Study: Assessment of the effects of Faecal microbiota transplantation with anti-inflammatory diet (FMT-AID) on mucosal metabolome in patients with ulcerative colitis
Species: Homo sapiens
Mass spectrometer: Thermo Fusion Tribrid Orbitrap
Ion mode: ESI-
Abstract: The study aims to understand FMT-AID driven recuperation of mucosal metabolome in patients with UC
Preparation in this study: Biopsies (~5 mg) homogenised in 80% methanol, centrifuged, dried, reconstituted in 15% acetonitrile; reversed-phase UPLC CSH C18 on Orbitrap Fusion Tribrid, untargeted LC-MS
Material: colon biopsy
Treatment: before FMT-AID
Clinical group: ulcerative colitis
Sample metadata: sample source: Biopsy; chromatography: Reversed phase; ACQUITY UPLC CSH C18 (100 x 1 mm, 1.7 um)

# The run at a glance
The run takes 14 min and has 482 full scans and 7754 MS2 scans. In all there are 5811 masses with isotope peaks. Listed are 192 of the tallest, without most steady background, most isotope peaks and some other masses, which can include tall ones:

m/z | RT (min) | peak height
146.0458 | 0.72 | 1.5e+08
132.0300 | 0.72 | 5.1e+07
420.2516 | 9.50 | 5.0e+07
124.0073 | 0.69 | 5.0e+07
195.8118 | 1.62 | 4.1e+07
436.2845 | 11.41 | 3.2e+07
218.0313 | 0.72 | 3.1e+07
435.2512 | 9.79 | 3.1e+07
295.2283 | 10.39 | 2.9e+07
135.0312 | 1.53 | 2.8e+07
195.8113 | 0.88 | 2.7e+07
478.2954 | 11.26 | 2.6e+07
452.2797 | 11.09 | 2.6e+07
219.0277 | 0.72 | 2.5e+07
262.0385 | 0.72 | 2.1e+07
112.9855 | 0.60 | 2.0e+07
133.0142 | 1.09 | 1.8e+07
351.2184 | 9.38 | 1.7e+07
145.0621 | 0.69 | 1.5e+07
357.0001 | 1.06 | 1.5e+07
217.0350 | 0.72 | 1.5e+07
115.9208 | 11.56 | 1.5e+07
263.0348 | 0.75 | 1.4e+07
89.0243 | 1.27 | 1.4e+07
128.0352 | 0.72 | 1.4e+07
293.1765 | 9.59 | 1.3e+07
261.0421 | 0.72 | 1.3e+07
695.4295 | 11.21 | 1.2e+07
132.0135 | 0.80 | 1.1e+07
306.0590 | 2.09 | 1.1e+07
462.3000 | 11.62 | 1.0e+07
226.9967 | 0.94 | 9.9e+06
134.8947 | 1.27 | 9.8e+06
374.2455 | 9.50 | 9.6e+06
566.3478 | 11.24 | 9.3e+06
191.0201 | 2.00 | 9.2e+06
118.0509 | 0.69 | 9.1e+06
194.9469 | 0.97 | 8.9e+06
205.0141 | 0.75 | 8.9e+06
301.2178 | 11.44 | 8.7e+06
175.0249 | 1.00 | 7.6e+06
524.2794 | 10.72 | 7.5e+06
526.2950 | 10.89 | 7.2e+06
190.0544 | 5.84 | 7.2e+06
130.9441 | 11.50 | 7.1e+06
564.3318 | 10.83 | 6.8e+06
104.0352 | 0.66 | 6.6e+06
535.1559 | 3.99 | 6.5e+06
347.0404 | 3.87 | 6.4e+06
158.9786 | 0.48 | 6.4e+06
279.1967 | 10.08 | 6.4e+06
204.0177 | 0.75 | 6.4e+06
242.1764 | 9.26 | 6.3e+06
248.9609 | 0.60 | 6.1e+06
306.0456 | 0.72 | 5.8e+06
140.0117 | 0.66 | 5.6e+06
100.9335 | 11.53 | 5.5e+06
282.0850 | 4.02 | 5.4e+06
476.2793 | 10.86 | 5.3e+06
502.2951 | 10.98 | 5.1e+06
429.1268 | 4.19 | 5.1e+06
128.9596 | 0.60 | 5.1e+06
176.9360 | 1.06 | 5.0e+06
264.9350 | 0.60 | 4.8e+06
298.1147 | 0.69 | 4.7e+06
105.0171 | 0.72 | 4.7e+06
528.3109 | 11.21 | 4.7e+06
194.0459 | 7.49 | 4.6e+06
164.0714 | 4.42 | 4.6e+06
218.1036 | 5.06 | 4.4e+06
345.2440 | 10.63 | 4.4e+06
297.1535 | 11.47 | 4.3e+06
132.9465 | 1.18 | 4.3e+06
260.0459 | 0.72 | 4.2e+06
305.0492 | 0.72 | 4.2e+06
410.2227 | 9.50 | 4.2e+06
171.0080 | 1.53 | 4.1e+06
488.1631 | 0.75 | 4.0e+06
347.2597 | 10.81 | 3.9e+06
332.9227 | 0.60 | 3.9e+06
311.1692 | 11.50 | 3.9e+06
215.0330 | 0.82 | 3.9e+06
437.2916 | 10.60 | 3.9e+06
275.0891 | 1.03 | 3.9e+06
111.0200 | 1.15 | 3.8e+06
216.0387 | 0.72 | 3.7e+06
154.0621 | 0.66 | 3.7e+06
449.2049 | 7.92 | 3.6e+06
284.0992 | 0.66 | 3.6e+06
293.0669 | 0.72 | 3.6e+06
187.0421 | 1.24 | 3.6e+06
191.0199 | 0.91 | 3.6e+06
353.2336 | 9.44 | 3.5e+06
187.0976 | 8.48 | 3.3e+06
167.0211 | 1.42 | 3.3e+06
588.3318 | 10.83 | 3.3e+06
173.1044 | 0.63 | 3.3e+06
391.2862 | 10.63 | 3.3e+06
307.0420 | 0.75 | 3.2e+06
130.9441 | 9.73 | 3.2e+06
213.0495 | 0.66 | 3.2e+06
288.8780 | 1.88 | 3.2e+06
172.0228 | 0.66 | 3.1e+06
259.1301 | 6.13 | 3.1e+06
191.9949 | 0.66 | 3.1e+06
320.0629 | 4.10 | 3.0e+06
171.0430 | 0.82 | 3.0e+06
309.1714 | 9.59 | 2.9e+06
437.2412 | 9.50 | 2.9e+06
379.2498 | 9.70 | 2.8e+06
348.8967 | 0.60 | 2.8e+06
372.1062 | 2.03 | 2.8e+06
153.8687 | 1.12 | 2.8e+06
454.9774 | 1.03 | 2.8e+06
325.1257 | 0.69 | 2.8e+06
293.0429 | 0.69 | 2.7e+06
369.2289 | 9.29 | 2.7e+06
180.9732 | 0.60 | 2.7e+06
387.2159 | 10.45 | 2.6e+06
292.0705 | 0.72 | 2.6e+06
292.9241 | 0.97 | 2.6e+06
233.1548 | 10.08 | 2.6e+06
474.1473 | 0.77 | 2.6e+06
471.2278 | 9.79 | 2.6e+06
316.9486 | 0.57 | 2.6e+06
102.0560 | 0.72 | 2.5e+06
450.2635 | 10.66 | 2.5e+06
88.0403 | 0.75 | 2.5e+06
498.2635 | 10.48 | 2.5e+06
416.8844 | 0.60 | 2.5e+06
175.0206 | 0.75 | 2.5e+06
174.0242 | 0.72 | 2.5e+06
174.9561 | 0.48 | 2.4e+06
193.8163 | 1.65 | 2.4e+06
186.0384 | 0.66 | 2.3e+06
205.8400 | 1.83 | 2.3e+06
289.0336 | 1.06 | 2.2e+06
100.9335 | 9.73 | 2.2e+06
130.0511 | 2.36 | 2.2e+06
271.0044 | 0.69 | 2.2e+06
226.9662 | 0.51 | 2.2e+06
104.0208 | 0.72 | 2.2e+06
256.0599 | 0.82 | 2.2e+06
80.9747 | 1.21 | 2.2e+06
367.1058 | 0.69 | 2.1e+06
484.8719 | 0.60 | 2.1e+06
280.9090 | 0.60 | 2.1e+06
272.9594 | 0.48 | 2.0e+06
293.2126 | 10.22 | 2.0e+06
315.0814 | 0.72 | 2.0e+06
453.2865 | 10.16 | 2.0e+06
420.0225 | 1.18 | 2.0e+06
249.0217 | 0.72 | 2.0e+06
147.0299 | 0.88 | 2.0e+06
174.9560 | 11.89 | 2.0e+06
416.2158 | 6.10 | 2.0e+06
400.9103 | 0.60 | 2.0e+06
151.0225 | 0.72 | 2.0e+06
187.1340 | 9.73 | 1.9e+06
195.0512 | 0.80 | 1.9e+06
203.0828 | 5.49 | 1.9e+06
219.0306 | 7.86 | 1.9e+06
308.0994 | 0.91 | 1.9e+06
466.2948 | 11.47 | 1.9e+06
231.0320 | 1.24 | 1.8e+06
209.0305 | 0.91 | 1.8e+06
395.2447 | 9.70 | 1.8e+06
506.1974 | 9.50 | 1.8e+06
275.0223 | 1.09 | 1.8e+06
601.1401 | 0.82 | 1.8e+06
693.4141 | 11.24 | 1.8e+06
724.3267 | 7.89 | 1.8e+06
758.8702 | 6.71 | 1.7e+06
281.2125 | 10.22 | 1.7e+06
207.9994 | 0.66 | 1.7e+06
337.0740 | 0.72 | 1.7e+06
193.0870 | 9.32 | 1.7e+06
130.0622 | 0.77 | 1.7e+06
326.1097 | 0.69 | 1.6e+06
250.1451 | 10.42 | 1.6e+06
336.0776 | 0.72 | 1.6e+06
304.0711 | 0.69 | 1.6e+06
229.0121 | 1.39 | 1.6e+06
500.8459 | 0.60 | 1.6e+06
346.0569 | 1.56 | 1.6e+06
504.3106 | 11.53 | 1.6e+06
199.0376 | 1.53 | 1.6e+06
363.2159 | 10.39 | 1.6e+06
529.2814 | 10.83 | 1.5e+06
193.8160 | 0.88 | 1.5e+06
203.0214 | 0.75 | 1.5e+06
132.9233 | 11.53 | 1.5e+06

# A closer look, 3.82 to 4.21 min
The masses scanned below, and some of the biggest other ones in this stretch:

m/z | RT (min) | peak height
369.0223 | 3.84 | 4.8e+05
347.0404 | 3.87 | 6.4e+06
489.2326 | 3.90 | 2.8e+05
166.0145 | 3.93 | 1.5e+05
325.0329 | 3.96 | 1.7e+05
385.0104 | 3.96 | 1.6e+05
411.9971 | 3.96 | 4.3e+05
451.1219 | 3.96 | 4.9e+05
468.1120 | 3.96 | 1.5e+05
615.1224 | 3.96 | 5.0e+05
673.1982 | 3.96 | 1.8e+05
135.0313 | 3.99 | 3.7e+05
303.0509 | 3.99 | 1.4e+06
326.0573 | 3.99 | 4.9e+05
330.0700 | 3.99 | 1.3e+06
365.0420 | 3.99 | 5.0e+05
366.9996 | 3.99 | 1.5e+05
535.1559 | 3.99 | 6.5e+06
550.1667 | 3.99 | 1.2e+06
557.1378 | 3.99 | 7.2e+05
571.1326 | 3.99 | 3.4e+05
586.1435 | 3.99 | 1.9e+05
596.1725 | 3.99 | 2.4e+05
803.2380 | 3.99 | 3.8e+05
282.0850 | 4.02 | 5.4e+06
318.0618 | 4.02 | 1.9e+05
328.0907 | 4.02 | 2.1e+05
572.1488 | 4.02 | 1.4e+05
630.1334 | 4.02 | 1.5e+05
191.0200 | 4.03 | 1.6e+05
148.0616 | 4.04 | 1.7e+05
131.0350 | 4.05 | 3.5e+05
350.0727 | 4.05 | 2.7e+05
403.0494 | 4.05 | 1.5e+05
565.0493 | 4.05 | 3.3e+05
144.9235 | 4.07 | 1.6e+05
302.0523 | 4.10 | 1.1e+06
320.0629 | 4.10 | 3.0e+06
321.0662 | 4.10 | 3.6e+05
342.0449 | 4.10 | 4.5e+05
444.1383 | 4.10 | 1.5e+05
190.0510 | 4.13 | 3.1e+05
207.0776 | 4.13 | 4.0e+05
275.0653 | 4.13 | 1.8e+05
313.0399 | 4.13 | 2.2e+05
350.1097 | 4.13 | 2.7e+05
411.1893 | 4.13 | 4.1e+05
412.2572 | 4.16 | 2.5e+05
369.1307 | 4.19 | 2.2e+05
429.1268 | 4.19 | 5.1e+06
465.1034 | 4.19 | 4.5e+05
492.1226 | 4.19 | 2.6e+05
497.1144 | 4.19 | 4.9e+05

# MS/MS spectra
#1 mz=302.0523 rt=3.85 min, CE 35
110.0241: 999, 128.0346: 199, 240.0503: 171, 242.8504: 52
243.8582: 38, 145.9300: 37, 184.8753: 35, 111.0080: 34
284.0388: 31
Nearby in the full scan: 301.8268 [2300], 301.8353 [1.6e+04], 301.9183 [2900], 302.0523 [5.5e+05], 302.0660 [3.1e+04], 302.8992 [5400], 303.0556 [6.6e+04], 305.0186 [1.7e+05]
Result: Ion C11H12NO9-, likely [M-H]- of C11H13NO9; structure open. Likely class: Carboxylic acids and derivatives.
Possible structures for C11H13NO9 [M-H]- (probability): 12% O=C(O)CCC(C(=O)O)N1C(=O)CC(O)(CC(=O)O)C1=O | 11% O=C(O)C=C(CC(=O)NC(CCC(=O)O)C(=O)O)C(=O)O (in silico) | 77% not listed
Assigned peaks: m/z 110.0241 C5H4NO2- (loss of C6H8O7) | m/z 128.0346 C5H6NO3- (loss of C6H6O6) | m/z 240.0503 C10H10NO6- (loss of CH2O3)

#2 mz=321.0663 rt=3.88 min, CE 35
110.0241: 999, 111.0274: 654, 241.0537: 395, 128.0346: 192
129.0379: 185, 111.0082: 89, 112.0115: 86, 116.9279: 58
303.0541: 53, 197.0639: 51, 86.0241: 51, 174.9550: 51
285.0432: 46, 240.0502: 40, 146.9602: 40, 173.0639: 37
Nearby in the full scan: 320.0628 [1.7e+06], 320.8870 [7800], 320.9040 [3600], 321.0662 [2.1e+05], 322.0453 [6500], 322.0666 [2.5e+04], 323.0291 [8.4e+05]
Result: Composition C11H14NO10-; not identified further. What was isolated is the M+1 isotope of that ion.

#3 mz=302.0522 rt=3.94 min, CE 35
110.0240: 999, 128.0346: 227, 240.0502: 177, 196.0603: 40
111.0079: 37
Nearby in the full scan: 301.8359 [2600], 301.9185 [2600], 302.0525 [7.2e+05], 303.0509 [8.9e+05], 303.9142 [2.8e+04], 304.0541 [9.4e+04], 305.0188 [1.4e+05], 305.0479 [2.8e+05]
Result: Ion C11H12NO9-, likely [M-H]- of C11H13NO9; structure open. Likely class: Carboxylic acids and derivatives.
Possible structures for C11H13NO9 [M-H]- (probability): 12% O=C(O)CCC(C(=O)O)N1C(=O)CC(O)(CC(=O)O)C1=O | 11% O=C(O)C=C(CC(=O)NC(CCC(=O)O)C(=O)O)C(=O)O (in silico) | 77% not listed
Assigned peaks: m/z 110.0240 C5H4NO2- (loss of C6H8O7) | m/z 128.0346 C5H6NO3- (loss of C6H6O6) | m/z 196.0603 C9H10NO4- (loss of C2H2O5) | m/z 240.0502 C10H10NO6- (loss of CH2O3)

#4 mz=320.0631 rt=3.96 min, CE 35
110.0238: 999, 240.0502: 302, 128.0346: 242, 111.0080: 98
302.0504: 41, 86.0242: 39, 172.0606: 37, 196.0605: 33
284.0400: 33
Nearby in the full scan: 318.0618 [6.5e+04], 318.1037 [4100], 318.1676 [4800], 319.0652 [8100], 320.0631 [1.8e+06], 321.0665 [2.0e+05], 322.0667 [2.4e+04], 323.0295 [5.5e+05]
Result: Ion C11H14NO10-, likely [M-H]- of C11H15NO10; structure open. Likely class: Carboxylic acids and derivatives.
Possible structures for C11H15NO10 [M-H]- (probability): 47% O=C(O)CCC(NC(=O)CC(O)(CC(=O)O)C(=O)O)C(=O)O | 30% O=C(O)CCC(NC(=O)C(O)(CC(=O)O)CC(=O)O)C(=O)O | 23% not listed
Assigned peaks: m/z 110.0238 C5H4NO2- | m/z 111.0080 C5H3O3- | m/z 128.0346 C5H6NO3- (loss of C6H8O7) | m/z 240.0502 C10H10NO6- (loss of CH4O4) | m/z 302.0504 C11H12NO9- (loss of H2O)

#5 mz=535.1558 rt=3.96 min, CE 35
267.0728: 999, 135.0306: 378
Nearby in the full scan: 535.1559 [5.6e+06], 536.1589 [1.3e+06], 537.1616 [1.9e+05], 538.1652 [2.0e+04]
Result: Composition C20H23N8O10-; not identified further. Likely class: Purine nucleosides.
Assigned peaks: m/z 135.0306 C5H3N4O-

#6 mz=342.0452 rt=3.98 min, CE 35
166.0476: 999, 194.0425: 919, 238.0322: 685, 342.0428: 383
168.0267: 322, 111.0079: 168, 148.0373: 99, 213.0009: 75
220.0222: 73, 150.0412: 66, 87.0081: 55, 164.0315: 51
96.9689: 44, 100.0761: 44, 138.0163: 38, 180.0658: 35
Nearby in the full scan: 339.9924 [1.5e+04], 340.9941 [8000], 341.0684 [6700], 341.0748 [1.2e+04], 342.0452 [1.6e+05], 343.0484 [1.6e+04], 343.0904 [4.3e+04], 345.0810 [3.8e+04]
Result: Appears at about the same time as scan 4, and together they fit one molecule, C11H15NO10, as [M-H]- there and [M+Na-2H]- here. The ion is then C11H13NNaO10-.
Assigned peaks: m/z 87.0081 C3H3O3- | m/z 100.0761 C5H10NO- | m/z 111.0079 C5H3O3- | m/z 148.0373 C6H7NNaO2- (loss of C5H6O8) | m/z 164.0315 C6H7NNaO3- (loss of C5H6O7) | m/z 166.0476 C6H9NNaO3- (loss of C5H4O7) | m/z 168.0267 C5H7NNaO4- (loss of C6H6O6) | m/z 194.0425 C7H9NNaO4- (loss of C4H4O6) | m/z 213.0009 C6H6NaO7- (loss of C5H7NO3) | m/z 220.0222 C8H7NNaO5- (loss of C3H6O5) | m/z 238.0322 C8H9NNaO6- (loss of C3H4O4) | m/z 342.0428 C11H13NNaO10- precursor

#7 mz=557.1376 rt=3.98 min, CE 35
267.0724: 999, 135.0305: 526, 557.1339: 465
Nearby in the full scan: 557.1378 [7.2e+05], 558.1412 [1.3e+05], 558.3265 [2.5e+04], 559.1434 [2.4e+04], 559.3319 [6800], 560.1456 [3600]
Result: Comes out with scan 5, and together they fit one molecule, C20H24N8O10, as [M-H]- there and [M+Na-2H]- here. The ion is then C20H22N8NaO10-.
Assigned peaks: m/z 135.0305 C5H3N4O- | m/z 557.1339 C20H22N8NaO10- precursor

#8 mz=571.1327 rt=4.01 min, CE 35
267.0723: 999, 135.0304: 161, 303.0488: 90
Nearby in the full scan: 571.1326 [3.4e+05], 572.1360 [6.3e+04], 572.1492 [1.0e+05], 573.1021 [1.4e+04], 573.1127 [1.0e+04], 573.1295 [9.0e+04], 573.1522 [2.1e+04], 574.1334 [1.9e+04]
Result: Comes out with scan 5, and together they fit one molecule, C20H24N8O10, as [M-H]- there and [M+Cl]- here. That would make the ion C20H24ClN8O10-.
Assigned peaks: m/z 135.0304 C5H3N4O-

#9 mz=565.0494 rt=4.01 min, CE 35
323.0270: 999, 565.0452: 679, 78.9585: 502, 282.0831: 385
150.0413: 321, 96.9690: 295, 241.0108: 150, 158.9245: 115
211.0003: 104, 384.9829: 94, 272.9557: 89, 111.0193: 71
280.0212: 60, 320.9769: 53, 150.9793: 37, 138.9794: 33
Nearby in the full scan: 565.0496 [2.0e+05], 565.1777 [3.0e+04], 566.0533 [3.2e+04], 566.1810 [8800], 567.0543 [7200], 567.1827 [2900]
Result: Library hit: Uridine diphosphate glucose; C15H24N2O17P2; [M-H]-; O=c1nc(O)ccn1C1OC(COP(=O)(O)OP(=O)(O)OC2OC(CO)C(O)C(O)C2O)C(O)C1O. A positional isomer or stereoisomer could give the same spectrum. Belongs to Nucleosides, nucleotides, and analogues / Pyrimidine nucleotides.
Assigned peaks: m/z 78.9585 O3P- | m/z 96.9690 H2O4P- | m/z 111.0193 C4H3N2O2- | m/z 138.9794 C2H4O5P- | m/z 150.9793 C3H4O5P- | m/z 211.0003 C5H8O7P- | m/z 241.0108 C6H10O8P- | m/z 280.0212 C8H11NO8P- | m/z 320.9769 C6H11O11P2- | m/z 384.9829 C9H11N2O11P2- (loss of C6H12O6) | m/z 565.0452 C15H23N2O17P2- precursor

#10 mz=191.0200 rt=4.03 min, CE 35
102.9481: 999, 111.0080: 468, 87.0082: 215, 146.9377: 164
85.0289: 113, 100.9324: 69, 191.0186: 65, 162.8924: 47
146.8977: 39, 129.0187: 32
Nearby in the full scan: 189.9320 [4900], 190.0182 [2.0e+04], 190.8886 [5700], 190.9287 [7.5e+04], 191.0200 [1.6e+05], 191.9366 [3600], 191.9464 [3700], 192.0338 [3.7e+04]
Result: Best structure, with high confidence: Citric acid, O=C(O)CC(O)(CC(=O)O)C(=O)O (C6H8O7, [M-H]-). Much of the strong signal is not assigned to this ion.

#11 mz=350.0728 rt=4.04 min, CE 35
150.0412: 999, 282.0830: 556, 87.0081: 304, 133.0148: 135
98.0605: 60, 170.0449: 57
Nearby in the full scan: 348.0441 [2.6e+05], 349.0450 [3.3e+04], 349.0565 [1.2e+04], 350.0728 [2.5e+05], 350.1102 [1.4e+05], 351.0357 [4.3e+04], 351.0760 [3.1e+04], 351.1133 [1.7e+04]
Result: Tentatively Guanosine, Nc1nc2c(ncn2C2OC(CO)C(O)C2O)c(=O)[nH]1 or a related isomer (C10H13N5O5, [M-H+HCOONa]-). Another ion of the same compound would help confirm this.
Assigned peaks: m/z 87.0081 C3H3O3- | m/z 98.0605 C5H8NO- | m/z 150.0412 C5H4N5O- | m/z 170.0449 C7H8NO4- (loss of C4H5N4NaO3) | m/z 282.0830 C10H12N5O5- (loss of CHNaO2)

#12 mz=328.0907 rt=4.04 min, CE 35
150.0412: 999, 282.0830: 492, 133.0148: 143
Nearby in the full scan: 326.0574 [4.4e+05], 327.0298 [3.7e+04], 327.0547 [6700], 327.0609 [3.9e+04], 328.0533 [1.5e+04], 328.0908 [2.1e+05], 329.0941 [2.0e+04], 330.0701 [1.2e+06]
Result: Comes out with scan 11, and together they fit one molecule, C10H13N5O5, as [M-H+HCOONa]- there and [M+HCOO]- here. That would make the ion C11H14N5O7-.
Assigned peaks: m/z 150.0412 C5H4N5O- (loss of C6H10O6) | m/z 282.0830 C10H12N5O5- (loss of CH2O2)

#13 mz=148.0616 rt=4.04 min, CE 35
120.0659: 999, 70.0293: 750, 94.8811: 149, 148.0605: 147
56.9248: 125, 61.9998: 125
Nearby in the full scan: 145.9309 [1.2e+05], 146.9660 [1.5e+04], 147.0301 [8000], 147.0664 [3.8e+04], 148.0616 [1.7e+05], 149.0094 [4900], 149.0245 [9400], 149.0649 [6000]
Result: Ion formula probably C5H10NO4-.
Assigned peaks: m/z 70.0293 C3H4NO- (loss of C2H6O3) | m/z 120.0659 C4H10NO3- (loss of CO) | m/z 148.0605 C5H10NO4- precursor

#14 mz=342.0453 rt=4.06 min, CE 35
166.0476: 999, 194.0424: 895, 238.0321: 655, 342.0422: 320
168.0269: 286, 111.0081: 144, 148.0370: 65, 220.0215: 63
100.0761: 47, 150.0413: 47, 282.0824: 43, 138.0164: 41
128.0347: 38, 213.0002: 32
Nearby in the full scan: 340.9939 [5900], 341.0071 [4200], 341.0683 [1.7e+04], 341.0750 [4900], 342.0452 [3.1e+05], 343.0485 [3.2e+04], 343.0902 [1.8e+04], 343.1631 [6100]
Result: Elutes with scan 4, and the two masses fit one molecule, C11H15NO10, as [M-H]- there and [M+Na-2H]- here. So this ion is probably C11H13NNaO10-.
Assigned peaks: m/z 100.0761 C5H10NO- | m/z 111.0081 C5H3O3- | m/z 138.0164 C4H5NNaO3- | m/z 148.0370 C6H7NNaO2- (loss of C5H6O8) | m/z 166.0476 C6H9NNaO3- (loss of C5H4O7) | m/z 168.0269 C5H7NNaO4- (loss of C6H6O6) | m/z 194.0424 C7H9NNaO4- (loss of C4H4O6) | m/z 220.0215 C8H7NNaO5- (loss of C3H6O5) | m/z 238.0321 C8H9NNaO6- (loss of C3H4O4) | m/z 342.0422 C11H13NNaO10- precursor

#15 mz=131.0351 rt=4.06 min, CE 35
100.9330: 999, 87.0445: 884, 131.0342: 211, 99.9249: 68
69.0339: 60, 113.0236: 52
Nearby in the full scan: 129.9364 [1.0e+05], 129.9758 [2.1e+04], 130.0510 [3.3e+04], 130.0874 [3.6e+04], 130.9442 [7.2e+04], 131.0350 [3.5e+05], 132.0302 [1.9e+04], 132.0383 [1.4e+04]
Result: [M-H]- of C5H8O4; best candidate, uncertain: Glutaric acid, O=C(O)CCCC(=O)O.

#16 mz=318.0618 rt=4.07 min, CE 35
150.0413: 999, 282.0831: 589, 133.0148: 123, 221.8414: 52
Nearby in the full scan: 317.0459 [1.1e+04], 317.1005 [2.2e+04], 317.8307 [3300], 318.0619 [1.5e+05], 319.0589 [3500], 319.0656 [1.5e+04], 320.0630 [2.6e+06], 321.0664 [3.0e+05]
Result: Comes out with scan 11, and together they fit one molecule, C10H13N5O5, as [M-H+HCOONa]- there and [M+Cl]- here. Likely Guanosine, Nc1nc2c(ncn2C2OC(CO)C(O)C2O)c(=O)[nH]1 (C10H13N5O5, [M+Cl]-). Likely class: Purine nucleosides.
Possible structures for C10H13N5O5 [M+Cl]- (probability): 87% Guanosine, Nc1nc2c(ncn2C2OC(CO)C(O)C2O)c(=O)[nH]1 | 13% not listed
Assigned peaks: m/z 150.0413 C5H4N5O- (*n1cnc2c(=O)[nH]c(N)nc21) | m/z 282.0831 C10H12N5O5- (loss of HCl)

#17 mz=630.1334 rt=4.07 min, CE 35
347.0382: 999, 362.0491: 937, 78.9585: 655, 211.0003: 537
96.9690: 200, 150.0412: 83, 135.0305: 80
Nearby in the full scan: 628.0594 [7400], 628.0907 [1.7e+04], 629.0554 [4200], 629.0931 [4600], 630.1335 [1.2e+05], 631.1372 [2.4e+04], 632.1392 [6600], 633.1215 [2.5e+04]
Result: No annotation.

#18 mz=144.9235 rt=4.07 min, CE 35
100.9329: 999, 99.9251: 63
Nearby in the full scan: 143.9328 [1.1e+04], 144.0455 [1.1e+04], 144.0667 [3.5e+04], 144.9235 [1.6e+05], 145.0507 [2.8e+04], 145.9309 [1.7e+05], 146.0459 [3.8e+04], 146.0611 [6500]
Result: Reads as inorganic or metal-containing ion.

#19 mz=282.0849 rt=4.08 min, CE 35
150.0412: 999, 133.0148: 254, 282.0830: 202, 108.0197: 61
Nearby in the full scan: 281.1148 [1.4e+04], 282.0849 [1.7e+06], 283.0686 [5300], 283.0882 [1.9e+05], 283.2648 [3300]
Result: Appears at about the same time as scan 16, and the two masses fit one molecule, C10H13N5O5, as [M+Cl]- there and [M-H]- here. [M-H]-, C10H13N5O5, O1C(CO)C(O)C(O)C1n1cnc2c(O)nc(=N)[nH]c21, Guanosine [level 2]. Belongs to Nucleosides, nucleotides, and analogues > Purine nucleosides.
Assigned peaks: m/z 108.0197 C4H2N3O- (loss of C6H10N2O4) | m/z 150.0412 C5H4N5O- (*n1cnc2c(O)nc(=N)[nH]c21) | m/z 282.0830 C10H12N5O5- precursor

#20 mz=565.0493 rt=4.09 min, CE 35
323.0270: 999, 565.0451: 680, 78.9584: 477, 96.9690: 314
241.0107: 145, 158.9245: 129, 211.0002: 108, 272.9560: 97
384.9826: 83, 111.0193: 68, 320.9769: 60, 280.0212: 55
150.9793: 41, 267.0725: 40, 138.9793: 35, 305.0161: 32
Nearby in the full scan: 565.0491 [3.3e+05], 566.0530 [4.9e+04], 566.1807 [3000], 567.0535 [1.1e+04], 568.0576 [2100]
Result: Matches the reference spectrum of Uridine diphosphate glucose. Formula C15H24N2O17P2, ion [M-H]-, structure O=c1nc(O)ccn1C1OC(COP(=O)(O)OP(=O)(O)OC2OC(CO)C(O)C(O)C2O)C(O)C1O. Stereochemistry is not determined. (Pyrimidine nucleotides).
Assigned peaks: m/z 78.9584 O3P- | m/z 96.9690 H2O4P- | m/z 111.0193 C4H3N2O2- | m/z 138.9793 C2H4O5P- | m/z 150.9793 C3H4O5P- | m/z 211.0002 C5H8O7P- | m/z 241.0107 C6H10O8P- | m/z 280.0212 C8H11NO8P- | m/z 305.0161 C9H10N2O8P- | m/z 320.9769 C6H11O11P2- | m/z 323.0270 C9H12N2O9P- | m/z 384.9826 C9H11N2O11P2- (loss of C6H12O6) | m/z 565.0451 C15H23N2O17P2- precursor

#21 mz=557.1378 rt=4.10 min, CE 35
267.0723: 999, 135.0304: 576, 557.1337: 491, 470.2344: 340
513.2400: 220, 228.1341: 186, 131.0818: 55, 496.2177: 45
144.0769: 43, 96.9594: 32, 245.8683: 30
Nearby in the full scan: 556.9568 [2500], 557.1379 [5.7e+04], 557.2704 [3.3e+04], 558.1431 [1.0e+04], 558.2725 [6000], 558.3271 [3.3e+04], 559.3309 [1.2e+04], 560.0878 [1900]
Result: Appears at about the same time as scan 5, and the two masses fit one molecule, C20H24N8O10, as [M-H]- there and [M+Na-2H]- here. So this ion is probably C20H22N8NaO10-.
Assigned peaks: m/z 131.0818 C5H11N2O2- | m/z 135.0304 C5H3N4O- | m/z 144.0769 C5H10N3O2- | m/z 228.1341 C10H18N3O3- | m/z 557.1337 C20H22N8NaO10- precursor

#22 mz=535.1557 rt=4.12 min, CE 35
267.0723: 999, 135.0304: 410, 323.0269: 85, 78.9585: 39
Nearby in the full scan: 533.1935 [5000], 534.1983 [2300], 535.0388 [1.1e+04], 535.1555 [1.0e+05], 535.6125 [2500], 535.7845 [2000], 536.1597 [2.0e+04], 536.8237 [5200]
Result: Composition C20H23N8O10-; not identified further. Likely class: Purine nucleosides.
Assigned peaks: m/z 135.0304 C5H3N4O-

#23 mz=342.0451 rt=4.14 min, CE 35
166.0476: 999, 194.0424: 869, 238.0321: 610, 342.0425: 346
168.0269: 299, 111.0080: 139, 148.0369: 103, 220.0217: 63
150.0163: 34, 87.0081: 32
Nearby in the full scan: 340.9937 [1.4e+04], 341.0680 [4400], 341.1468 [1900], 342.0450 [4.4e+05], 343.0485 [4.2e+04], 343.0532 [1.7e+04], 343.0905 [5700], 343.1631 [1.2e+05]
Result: Elutes with scan 4, and the two masses fit one molecule, C11H15NO10, as [M-H]- there and [M+Na-2H]- here. That would make the ion C11H13NNaO10-.
Assigned peaks: m/z 111.0080 C5H3O3- | m/z 148.0369 C6H7NNaO2- (loss of C5H6O8) | m/z 166.0476 C6H9NNaO3- (loss of C5H4O7) | m/z 168.0269 C5H7NNaO4- (loss of C6H6O6) | m/z 194.0424 C7H9NNaO4- (loss of C4H4O6) | m/z 220.0217 C8H7NNaO5- (loss of C3H6O5) | m/z 238.0321 C8H9NNaO6- (loss of C3H4O4) | m/z 342.0425 C11H13NNaO10- precursor

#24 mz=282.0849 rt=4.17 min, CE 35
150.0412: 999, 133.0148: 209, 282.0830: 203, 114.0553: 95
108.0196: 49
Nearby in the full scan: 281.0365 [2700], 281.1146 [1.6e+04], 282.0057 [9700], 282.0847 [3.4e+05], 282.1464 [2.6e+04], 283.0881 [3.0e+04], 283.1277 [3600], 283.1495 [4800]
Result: Elutes with scan 16, and the two masses fit one molecule, C10H13N5O5, as [M+Cl]- there and [M-H]- here. Guanosine, C10H13N5O5, [M-H]-, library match (level 2). SMILES n1c(O)c2ncn(C3OC(CO)C(O)C3O)c2[nH]c1=N. (Nucleosides, nucleotides, and analogues > Purine nucleosides).
Assigned peaks: m/z 108.0196 C4H2N3O- (loss of C6H10N2O4) | m/z 150.0412 C5H4N5O- (*n1cnc2c(O)nc(=N)[nH]c21) | m/z 282.0830 C10H12N5O5- precursor

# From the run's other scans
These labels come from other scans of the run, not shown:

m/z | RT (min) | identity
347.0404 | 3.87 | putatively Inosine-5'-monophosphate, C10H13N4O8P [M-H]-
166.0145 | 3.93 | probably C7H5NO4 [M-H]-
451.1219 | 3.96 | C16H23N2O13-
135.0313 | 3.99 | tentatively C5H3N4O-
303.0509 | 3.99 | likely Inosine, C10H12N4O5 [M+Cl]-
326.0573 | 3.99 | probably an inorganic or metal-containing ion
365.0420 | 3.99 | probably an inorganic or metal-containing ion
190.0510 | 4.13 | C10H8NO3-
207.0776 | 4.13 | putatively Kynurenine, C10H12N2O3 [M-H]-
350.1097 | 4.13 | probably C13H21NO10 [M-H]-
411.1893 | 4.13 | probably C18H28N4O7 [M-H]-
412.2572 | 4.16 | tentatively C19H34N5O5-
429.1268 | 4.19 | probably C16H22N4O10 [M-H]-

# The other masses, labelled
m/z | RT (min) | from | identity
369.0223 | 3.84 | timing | probably [M+Na-2H]- of the molecule that gives 347.0404 (putatively Inosine-5'-monophosphate)
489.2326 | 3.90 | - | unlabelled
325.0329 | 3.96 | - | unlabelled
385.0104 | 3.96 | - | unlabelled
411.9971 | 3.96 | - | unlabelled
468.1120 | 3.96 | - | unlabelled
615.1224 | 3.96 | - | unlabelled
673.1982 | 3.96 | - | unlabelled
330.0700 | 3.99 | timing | probably [M+NO3]- of the molecule that gives 303.0509 (likely Inosine)
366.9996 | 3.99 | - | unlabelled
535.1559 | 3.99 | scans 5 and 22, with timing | probably [2M-H]- of the molecule that gives 303.0509 (likely Inosine)
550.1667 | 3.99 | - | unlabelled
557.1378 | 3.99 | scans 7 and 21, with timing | probably [2M+Na-2H]- of the molecule that gives 303.0509 (likely Inosine)
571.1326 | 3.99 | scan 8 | probably C20H24ClN8O10-
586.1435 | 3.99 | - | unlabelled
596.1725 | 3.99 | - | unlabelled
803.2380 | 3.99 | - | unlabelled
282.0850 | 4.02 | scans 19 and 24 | putatively Guanosine, C10H13N5O5 [M-H]-
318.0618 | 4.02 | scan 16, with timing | probably [M+Cl]- of the molecule that gives 282.0850 (putatively Guanosine)
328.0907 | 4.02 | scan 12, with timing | probably [M+HCOO]- of the molecule that gives 282.0850 (putatively Guanosine)
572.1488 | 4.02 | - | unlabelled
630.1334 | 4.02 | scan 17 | unlabelled
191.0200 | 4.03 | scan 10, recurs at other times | likely Citric acid, C6H8O7 [M-H]- (the spectrum may be mixed) (perhaps background, or a peak's tail)
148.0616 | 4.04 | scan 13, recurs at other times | tentatively C5H10NO4- (perhaps background, or a peak's tail)
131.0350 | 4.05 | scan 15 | tentatively Glutaric acid, C5H8O4 [M-H]-
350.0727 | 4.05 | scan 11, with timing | probably [M-H+HCOONa]- of the molecule that gives 282.0850 (putatively Guanosine)
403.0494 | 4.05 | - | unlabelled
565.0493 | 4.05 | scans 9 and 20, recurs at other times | putatively Uridine diphosphate glucose or an isomer, C15H24N2O17P2 [M-H]- (perhaps background, or a peak's tail)
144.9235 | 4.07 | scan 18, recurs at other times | probably an inorganic or metal-containing ion (perhaps background, or a peak's tail)
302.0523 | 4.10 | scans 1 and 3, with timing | probably [M-H-H2O]- of the molecule that gives 320.0629 (C11H15NO10)
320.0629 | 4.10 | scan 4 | probably C11H15NO10 [M-H]-
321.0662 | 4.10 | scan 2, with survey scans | probably an isotope peak of 320.0629
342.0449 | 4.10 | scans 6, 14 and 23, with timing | probably [M+Na-2H]- of the molecule that gives 320.0629 (C11H15NO10)
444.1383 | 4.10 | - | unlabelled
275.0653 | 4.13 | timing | probably [M-H+HCOONa]- of the molecule that gives 207.0776 (putatively Kynurenine)
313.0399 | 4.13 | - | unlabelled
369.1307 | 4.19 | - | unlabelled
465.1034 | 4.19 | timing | probably [M+Cl]- of the molecule that gives 429.1268 (C16H22N4O10)
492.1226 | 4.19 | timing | probably [M+NO3]- of the molecule that gives 429.1268 (C16H22N4O10)
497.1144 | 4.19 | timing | probably [M-H+HCOONa]- of the molecule that gives 429.1268 (C16H22N4O10)

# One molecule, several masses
- At 3.87 min, 2 masses probably come from one molecule, putatively Inosine-5'-monophosphate (C10H13N4O8P): 347.0404 [M-H]- and 369.0223 [M+Na-2H]-.
- At 3.99 min, 4 masses probably come from one molecule, likely Inosine (C10H12N4O5): 303.0509 [M+Cl]-, 330.0700 [M+NO3]-, 535.1559 [2M-H]- and 557.1378 [2M+Na-2H]-.
- At 4.02 min, 4 masses probably come from one molecule, putatively Guanosine (C10H13N5O5): 282.0850 [M-H]-, 328.0907 [M+HCOO]-, 318.0618 [M+Cl]- and 350.0727 [M-H+HCOONa]-.
- At 4.10 min, 3 masses probably come from one molecule, C11H15NO10: 320.0629 [M-H]-, 342.0449 [M+Na-2H]- and 302.0523 [M-H-H2O]-.
- At 4.13 min, 2 masses probably come from one molecule, putatively Kynurenine (C10H12N2O3): 207.0776 [M-H]- and 275.0653 [M-H+HCOONa]-.
- At 4.19 min, 4 masses probably come from one molecule, C16H22N4O10: 429.1268 [M-H]-, 465.1034 [M+Cl]-, 492.1226 [M+NO3]- and 497.1144 [M-H+HCOONa]-.